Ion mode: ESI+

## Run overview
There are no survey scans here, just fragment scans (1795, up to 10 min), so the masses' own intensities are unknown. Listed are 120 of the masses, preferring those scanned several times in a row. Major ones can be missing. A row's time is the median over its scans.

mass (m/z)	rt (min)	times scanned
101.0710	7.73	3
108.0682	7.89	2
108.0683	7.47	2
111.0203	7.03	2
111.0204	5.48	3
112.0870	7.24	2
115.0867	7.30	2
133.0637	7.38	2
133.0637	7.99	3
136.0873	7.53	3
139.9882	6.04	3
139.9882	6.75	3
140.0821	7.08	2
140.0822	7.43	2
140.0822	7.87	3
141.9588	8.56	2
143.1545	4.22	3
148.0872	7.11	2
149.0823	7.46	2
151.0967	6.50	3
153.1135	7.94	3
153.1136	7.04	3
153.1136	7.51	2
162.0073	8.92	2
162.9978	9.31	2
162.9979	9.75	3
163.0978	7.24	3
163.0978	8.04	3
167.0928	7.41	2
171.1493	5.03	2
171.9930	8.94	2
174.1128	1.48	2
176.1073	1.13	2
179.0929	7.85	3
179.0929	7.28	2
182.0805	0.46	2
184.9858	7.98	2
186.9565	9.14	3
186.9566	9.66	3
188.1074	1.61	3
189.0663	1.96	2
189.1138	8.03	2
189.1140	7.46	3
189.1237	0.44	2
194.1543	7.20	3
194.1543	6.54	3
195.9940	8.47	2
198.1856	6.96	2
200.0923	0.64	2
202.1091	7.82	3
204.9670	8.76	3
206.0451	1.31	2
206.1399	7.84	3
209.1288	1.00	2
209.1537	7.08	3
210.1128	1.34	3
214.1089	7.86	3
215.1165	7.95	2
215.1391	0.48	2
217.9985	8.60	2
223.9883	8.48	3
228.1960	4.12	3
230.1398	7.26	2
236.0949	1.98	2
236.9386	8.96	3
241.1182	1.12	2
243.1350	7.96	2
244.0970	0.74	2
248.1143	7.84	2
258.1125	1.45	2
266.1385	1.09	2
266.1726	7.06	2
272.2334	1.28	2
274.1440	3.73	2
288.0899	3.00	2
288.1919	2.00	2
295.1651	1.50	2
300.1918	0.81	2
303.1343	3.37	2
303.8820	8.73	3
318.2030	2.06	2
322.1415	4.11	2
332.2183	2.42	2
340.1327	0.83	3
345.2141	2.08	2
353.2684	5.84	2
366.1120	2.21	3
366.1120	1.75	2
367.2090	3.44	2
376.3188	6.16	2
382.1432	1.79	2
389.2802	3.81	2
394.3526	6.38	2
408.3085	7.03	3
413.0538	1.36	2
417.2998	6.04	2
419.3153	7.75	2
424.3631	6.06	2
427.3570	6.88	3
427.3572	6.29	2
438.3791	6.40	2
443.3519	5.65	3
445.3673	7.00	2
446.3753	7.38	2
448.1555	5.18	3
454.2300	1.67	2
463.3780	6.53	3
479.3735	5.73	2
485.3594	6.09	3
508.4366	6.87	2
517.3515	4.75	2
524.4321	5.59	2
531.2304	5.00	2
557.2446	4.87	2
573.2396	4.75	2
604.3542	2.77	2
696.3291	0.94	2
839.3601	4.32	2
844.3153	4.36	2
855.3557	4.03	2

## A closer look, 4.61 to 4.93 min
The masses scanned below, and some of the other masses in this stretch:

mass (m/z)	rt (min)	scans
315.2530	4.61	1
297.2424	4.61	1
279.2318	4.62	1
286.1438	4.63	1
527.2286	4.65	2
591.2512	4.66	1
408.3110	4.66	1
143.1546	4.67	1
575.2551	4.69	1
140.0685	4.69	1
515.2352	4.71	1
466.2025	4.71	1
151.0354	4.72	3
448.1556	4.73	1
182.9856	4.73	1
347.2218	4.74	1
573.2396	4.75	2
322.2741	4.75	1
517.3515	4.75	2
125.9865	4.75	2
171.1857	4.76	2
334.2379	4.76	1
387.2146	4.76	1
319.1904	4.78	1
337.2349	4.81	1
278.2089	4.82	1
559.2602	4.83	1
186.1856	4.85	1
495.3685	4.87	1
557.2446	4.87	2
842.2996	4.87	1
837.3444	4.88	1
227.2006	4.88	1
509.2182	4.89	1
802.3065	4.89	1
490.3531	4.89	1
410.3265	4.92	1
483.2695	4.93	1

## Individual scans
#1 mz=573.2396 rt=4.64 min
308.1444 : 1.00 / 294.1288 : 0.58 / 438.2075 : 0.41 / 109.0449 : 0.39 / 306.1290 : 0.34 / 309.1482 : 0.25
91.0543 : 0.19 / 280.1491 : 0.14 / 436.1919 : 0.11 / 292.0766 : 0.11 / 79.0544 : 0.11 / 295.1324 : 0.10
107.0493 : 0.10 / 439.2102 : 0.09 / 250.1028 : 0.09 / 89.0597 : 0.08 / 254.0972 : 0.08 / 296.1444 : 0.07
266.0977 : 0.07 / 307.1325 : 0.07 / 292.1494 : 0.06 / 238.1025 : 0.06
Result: Ion C33H34FN2O6+, likely [M+H]+ of C33H33FN2O6; structure open.
Peak assignments: 79.0544 C6H7+; 91.0543 C7H7+; 107.0493 C7H7O+; 109.0449 C7H6F+; 238.1025 C16H13FN+; 250.1028 C17H13FN+; 280.1491 C19H19FN+; 292.1494 C20H19FN+

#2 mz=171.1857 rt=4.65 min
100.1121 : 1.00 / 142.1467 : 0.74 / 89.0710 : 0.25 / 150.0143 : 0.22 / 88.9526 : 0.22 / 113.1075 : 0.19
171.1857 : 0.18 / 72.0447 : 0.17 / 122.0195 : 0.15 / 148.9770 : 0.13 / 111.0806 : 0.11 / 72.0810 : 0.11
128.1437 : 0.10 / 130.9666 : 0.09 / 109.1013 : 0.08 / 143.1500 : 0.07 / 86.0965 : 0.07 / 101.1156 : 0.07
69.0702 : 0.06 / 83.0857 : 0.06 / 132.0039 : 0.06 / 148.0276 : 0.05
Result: Ion C10H23N2+, likely [M+H]+ of C10H22N2; structure open.
Peak assignments: 69.0702 C5H9+; 72.0810 C4H10N+; 83.0857 C6H11+; 86.0965 C5H12N+; 100.1121 C6H14N+; 113.1075 C6H13N2+; 128.1437 C8H18N+; 171.1857 precursor

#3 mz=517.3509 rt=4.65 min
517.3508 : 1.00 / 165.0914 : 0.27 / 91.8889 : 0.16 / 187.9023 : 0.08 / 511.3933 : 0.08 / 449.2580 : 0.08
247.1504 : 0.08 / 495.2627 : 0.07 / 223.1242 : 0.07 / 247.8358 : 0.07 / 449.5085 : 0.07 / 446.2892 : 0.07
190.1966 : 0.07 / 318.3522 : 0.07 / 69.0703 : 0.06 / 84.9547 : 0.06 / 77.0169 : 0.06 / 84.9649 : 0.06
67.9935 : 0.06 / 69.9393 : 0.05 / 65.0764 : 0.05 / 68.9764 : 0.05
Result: Tentative composition C29H50NaO6+. Another ion of the same compound would help confirm this.

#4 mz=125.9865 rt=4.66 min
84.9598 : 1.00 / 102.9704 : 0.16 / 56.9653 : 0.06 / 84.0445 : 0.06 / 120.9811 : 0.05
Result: Probably not a sample metabolite as such: calcium adduct ion, CaC3H4NO2+.

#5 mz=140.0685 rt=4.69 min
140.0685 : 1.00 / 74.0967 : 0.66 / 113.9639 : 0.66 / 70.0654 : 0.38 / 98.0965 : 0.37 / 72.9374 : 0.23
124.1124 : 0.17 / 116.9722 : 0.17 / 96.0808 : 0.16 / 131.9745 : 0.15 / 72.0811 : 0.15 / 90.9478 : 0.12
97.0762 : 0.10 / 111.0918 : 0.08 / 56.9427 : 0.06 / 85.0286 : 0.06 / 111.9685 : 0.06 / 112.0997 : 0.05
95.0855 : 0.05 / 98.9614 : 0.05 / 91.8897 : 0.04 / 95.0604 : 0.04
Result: Fragments with one fitting formula: 95.0604 C5H7N2+, 72.0811 C4H10N+, 70.0654 C4H8N+.

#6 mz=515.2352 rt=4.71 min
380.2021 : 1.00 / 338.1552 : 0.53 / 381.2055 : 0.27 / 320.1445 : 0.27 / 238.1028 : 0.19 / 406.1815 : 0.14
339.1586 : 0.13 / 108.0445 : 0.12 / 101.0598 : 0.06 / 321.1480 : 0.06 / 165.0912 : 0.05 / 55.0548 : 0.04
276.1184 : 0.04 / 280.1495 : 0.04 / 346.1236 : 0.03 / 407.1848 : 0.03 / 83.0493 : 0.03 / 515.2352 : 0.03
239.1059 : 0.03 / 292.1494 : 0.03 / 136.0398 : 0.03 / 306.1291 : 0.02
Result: Ion C31H32FN2O4+, likely [M+H]+ of C31H31FN2O4; structure open.
Peak assignments: 55.0548 C4H7+; 101.0598 C5H9O2+; 108.0445 C6H6NO+; 165.0912 C10H13O2+; 238.1028 C16H13FN+; 515.2352 precursor
Possible structures for C31H31FN2O4 [M+H]+ (probability): 0.16 CC(C)c1c(C(=O)Nc2ccc(O)cc2)c(-c2ccccc2)c(-c2ccc(F)cc2)n1CCCCC(=O)O (in silico); 0.84 other

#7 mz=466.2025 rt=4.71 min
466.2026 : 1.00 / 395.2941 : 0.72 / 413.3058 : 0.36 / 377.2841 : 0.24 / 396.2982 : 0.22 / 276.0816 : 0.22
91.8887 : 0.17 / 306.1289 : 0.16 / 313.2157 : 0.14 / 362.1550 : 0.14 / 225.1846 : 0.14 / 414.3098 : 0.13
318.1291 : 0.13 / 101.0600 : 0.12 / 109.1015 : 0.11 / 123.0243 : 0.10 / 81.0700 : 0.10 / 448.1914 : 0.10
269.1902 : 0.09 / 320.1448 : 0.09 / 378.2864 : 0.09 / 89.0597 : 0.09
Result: Ion formula C27H29FNO5+; adduct and structure open. This scan alone may not settle the call.

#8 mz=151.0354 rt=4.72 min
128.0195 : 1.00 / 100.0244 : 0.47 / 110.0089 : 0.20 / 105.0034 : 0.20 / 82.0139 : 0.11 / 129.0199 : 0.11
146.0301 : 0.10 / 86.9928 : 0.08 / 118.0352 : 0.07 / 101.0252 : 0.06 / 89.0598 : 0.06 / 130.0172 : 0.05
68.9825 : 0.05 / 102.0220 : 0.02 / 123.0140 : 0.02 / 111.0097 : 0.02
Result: Probably not a sample metabolite as such: magnesium adduct ion, MgC5H7N2O2+.

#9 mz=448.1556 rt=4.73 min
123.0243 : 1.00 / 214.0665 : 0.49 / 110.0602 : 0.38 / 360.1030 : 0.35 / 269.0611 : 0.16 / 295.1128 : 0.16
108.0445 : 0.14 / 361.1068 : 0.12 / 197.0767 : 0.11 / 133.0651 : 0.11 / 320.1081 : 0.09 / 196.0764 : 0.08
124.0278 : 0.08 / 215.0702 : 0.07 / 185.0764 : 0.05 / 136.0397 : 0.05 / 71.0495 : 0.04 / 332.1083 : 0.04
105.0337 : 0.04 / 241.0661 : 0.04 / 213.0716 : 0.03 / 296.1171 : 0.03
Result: Tentative composition C26H23FNO5+.
Peak assignments: 71.0495 C4H7O+; 108.0445 C6H6NO+; 110.0602 C6H8NO+; 123.0243 C7H4FO+; 133.0651 C9H9O+; 185.0764 C13H10F+; 197.0767 C14H10F+; 214.0665 C13H9FNO+; 269.0611 C16H10FO3+

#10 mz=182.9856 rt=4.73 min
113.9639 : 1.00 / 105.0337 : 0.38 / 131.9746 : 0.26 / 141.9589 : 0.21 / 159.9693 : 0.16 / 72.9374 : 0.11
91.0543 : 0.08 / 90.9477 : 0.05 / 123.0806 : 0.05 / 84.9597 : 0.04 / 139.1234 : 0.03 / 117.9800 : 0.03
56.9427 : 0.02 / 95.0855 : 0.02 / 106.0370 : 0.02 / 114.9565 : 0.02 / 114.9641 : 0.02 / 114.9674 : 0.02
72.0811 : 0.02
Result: Likely inorganic or metal-containing ion.

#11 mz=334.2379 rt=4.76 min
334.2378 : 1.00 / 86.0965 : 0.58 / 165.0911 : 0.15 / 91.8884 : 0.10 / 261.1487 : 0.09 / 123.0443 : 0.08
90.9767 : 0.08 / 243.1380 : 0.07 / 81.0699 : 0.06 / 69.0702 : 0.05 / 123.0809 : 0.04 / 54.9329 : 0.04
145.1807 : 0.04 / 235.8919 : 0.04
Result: Tentative composition C20H32NO3+.
Peak assignments: 69.0702 C5H9+; 81.0699 C6H9+; 86.0965 C5H12N+; 123.0443 C7H7O2+; 123.0809 C8H11O+; 165.0911 C10H13O2+; 261.1487 C16H21O3+; 334.2378 precursor

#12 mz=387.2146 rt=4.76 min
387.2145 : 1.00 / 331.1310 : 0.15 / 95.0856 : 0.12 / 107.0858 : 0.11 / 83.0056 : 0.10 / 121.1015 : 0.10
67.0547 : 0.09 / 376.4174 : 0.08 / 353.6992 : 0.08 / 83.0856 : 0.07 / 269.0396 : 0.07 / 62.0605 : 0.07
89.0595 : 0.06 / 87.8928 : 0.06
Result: Tentative composition C16H36O8P+. The call may need more than this one scan.
Peak assignments: 67.0547 C5H7+; 83.0856 C6H11+; 89.0595 C4H9O2+; 95.0856 C7H11+; 107.0858 C8H11+; 121.1015 C9H13+; 387.2145 precursor
Possible structures for C16H35O8P [M+H]+ (probability): 0.11 CCCCOCCOP(=O)(OCCOCCO)OCCOCCCC (in silico); 0.89 other

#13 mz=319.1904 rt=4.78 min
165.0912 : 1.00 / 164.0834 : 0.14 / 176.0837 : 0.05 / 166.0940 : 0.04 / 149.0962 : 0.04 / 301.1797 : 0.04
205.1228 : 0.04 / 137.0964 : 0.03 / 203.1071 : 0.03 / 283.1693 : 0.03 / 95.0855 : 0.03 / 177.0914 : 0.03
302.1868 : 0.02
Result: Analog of 5'-Carboxy-alpha-chromanol (Cc1c(C)c2c(c(C)c1O)CCC(C)(CCCC(C)C(=O)O)O2); mass difference -2.0157, -H2. Formula C19H26O4, [M+H]+. Likely change: two fewer hydrogens (one more ring or double bond). The formula is firmer than the structure.
Peak assignments: 95.0855 C7H11+; 137.0964 C9H13O+; 149.0962 C10H13O+; 164.0834 C10H12O2+•; 165.0912 C10H13O2+; 301.1797 C19H25O3+

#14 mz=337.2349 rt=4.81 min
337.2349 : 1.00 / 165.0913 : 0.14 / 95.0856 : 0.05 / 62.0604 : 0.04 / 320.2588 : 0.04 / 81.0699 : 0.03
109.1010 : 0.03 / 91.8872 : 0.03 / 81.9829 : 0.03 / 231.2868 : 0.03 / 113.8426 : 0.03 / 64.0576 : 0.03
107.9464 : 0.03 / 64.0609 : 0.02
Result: Ion C18H34NaO4+, likely [M+Na]+ of C18H34O4; structure open. This scan alone may not settle the call.
Peak assignments: 81.0699 C6H9+; 95.0856 C7H11+; 109.1010 C8H13+; 165.0913 C10H13O2+; 337.2349 precursor

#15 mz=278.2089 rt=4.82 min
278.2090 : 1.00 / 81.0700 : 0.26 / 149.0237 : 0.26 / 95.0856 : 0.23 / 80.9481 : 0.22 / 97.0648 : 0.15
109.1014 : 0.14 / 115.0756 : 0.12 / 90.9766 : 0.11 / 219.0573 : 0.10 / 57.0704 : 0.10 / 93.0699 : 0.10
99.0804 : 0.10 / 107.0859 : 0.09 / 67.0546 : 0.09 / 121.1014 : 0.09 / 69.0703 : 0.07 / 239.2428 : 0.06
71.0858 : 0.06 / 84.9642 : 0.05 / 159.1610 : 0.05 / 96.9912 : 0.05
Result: Ion formula C15H29NNaO2+; adduct and structure open. Another ion of the same compound would help confirm this.
Peak assignments: 57.0704 C4H9+; 67.0546 C5H7+; 69.0703 C5H9+; 71.0858 C5H11+; 81.0700 C6H9+; 93.0699 C7H9+; 95.0856 C7H11+; 97.0648 C6H9O+; 99.0804 C6H11O+; 107.0859 C8H11+; 109.1014 C8H13+; 115.0756 C6H11O2+; 121.1014 C9H13+; 278.2090 precursor

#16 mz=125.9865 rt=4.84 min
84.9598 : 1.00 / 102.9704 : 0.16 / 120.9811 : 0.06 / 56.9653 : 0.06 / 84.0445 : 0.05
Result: Probably not a sample metabolite as such: calcium adduct ion, CaC3H4NO2+.

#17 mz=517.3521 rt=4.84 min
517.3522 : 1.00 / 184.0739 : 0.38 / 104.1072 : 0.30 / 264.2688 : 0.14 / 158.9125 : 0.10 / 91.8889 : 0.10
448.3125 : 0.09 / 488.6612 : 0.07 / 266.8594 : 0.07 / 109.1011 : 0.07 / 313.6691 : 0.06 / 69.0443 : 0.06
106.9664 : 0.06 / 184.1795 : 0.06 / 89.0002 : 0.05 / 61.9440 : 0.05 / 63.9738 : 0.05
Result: Fragments with one fitting formula: 109.1011 C8H13+, 104.1072 C5H14NO+.

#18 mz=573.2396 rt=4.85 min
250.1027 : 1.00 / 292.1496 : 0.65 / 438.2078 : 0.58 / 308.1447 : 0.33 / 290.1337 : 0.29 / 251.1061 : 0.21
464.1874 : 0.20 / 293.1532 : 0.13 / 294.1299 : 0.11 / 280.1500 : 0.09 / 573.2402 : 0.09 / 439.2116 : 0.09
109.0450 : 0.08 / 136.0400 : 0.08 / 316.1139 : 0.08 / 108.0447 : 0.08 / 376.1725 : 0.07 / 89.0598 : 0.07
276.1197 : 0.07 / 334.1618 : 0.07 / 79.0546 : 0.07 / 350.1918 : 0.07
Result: Ion C33H34FN2O6+, likely [M+H]+ of C33H33FN2O6; structure open.
Peak assignments: 108.0447 C6H6NO+; 109.0450 C7H6F+; 250.1027 C17H13FN+; 280.1500 C19H19FN+; 290.1337 C20H17FN+; 292.1496 C20H19FN+; 294.1299 C19H17FNO+; 316.1139 C21H15FNO+; 573.2402 precursor

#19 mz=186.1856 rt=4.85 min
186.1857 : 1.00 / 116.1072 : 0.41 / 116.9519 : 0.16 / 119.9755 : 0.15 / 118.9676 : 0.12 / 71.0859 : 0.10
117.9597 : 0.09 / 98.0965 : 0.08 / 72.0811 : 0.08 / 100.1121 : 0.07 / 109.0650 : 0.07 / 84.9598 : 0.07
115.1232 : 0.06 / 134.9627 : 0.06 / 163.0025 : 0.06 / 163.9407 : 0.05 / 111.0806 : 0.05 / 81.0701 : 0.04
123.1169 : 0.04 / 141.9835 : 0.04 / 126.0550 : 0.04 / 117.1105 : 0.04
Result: Ion C11H24NO+, likely [M+H]+ of C11H23NO; structure open.

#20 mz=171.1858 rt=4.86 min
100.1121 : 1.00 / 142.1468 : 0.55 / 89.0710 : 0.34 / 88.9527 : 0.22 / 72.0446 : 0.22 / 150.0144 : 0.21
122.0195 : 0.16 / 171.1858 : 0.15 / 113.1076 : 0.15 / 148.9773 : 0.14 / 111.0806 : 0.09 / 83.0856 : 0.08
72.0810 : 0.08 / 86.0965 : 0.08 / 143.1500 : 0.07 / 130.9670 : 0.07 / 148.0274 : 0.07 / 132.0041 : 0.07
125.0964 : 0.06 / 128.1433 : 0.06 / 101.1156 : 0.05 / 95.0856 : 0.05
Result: Ion C10H23N2+, likely [M+H]+ of C10H22N2; structure open.
Peak assignments: 72.0810 C4H10N+; 83.0856 C6H11+; 86.0965 C5H12N+; 100.1121 C6H14N+; 113.1076 C6H13N2+; 128.1433 C8H18N+; 171.1858 precursor

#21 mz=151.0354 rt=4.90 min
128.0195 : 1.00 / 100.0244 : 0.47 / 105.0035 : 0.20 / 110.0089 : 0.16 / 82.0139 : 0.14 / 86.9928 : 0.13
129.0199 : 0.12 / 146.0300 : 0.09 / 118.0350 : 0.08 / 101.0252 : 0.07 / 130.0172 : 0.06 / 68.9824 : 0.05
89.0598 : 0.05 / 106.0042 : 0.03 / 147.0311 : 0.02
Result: Probably not a sample metabolite as such: magnesium adduct ion, MgC5H7N2O2+.

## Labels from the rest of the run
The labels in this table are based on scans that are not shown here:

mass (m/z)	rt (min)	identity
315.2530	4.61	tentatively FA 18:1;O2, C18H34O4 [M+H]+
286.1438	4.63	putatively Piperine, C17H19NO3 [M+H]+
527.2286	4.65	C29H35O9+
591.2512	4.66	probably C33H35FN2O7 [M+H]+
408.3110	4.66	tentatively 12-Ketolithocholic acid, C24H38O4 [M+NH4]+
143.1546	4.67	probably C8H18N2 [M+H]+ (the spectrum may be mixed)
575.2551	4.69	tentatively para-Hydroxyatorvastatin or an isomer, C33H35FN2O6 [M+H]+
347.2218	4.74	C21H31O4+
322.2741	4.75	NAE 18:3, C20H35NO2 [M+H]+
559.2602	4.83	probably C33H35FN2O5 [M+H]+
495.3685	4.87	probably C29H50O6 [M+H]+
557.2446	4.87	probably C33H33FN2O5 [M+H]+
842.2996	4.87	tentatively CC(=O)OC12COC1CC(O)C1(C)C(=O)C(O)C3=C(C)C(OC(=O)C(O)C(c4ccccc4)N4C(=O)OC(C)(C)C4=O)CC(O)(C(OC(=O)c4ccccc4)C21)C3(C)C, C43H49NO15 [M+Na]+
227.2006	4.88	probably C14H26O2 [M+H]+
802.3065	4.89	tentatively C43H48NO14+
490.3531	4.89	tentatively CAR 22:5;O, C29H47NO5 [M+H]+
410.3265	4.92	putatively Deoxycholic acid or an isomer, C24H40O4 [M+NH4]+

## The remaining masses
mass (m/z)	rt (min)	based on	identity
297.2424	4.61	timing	probably [M+H-H2O]+ of the molecule that gives 315.2530 (tentatively FA 18:1;O2)
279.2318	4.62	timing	probably [M+H-2H2O]+ of the molecule that gives 315.2530 (tentatively FA 18:1;O2)
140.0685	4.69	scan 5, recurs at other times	not assigned (perhaps background, or a peak's tail)
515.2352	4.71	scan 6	probably C31H31FN2O4 [M+H]+
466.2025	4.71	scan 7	probably C27H29FNO5+
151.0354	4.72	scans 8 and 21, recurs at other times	probably a magnesium adduct ion (perhaps background, or a peak's tail)
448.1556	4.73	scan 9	tentatively C26H23FNO5+
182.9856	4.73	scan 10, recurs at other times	probably an inorganic or metal-containing ion (perhaps background, or a peak's tail)
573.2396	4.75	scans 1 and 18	probably C33H33FN2O6 [M+H]+
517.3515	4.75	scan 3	tentatively C29H50NaO6+
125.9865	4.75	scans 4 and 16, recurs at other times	probably a calcium adduct ion (perhaps background, or a peak's tail)
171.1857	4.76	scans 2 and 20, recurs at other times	probably C10H22N2 [M+H]+ (perhaps background, or a peak's tail)
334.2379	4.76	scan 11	tentatively C20H32NO3+
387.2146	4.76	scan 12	tentatively C16H36O8P+
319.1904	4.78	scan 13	probably C19H26O4 [M+H]+
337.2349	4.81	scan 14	probably C18H34O4 [M+Na]+
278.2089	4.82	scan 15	probably C15H29NNaO2+
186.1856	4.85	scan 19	probably C11H23NO [M+H]+
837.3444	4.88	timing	probably [M+NH4]+ of the molecule that gives 842.2996 (C43H49NO15)
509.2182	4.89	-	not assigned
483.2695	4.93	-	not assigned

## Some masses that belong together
- At 4.61 min, 3 masses probably come from one molecule, tentatively FA 18:1;O2 (C18H34O4): 315.2530 [M+H]+, 297.2424 [M+H-H2O]+ and 279.2318 [M+H-2H2O]+.
- At 4.87 min, 2 masses probably come from one molecule, tentatively CC(=O)OC12COC1CC(O)C1(C)C(=O)C(O)C3=C(C)C(OC(=O)C(O)C(c4ccccc4)N4C(=O)OC(C)(C)C4=O)CC(O)(C(OC(=O)c4ccccc4)C21)C3(C)C (C43H49NO15): 842.2996 [M+Na]+ and 837.3444 [M+NH4]+.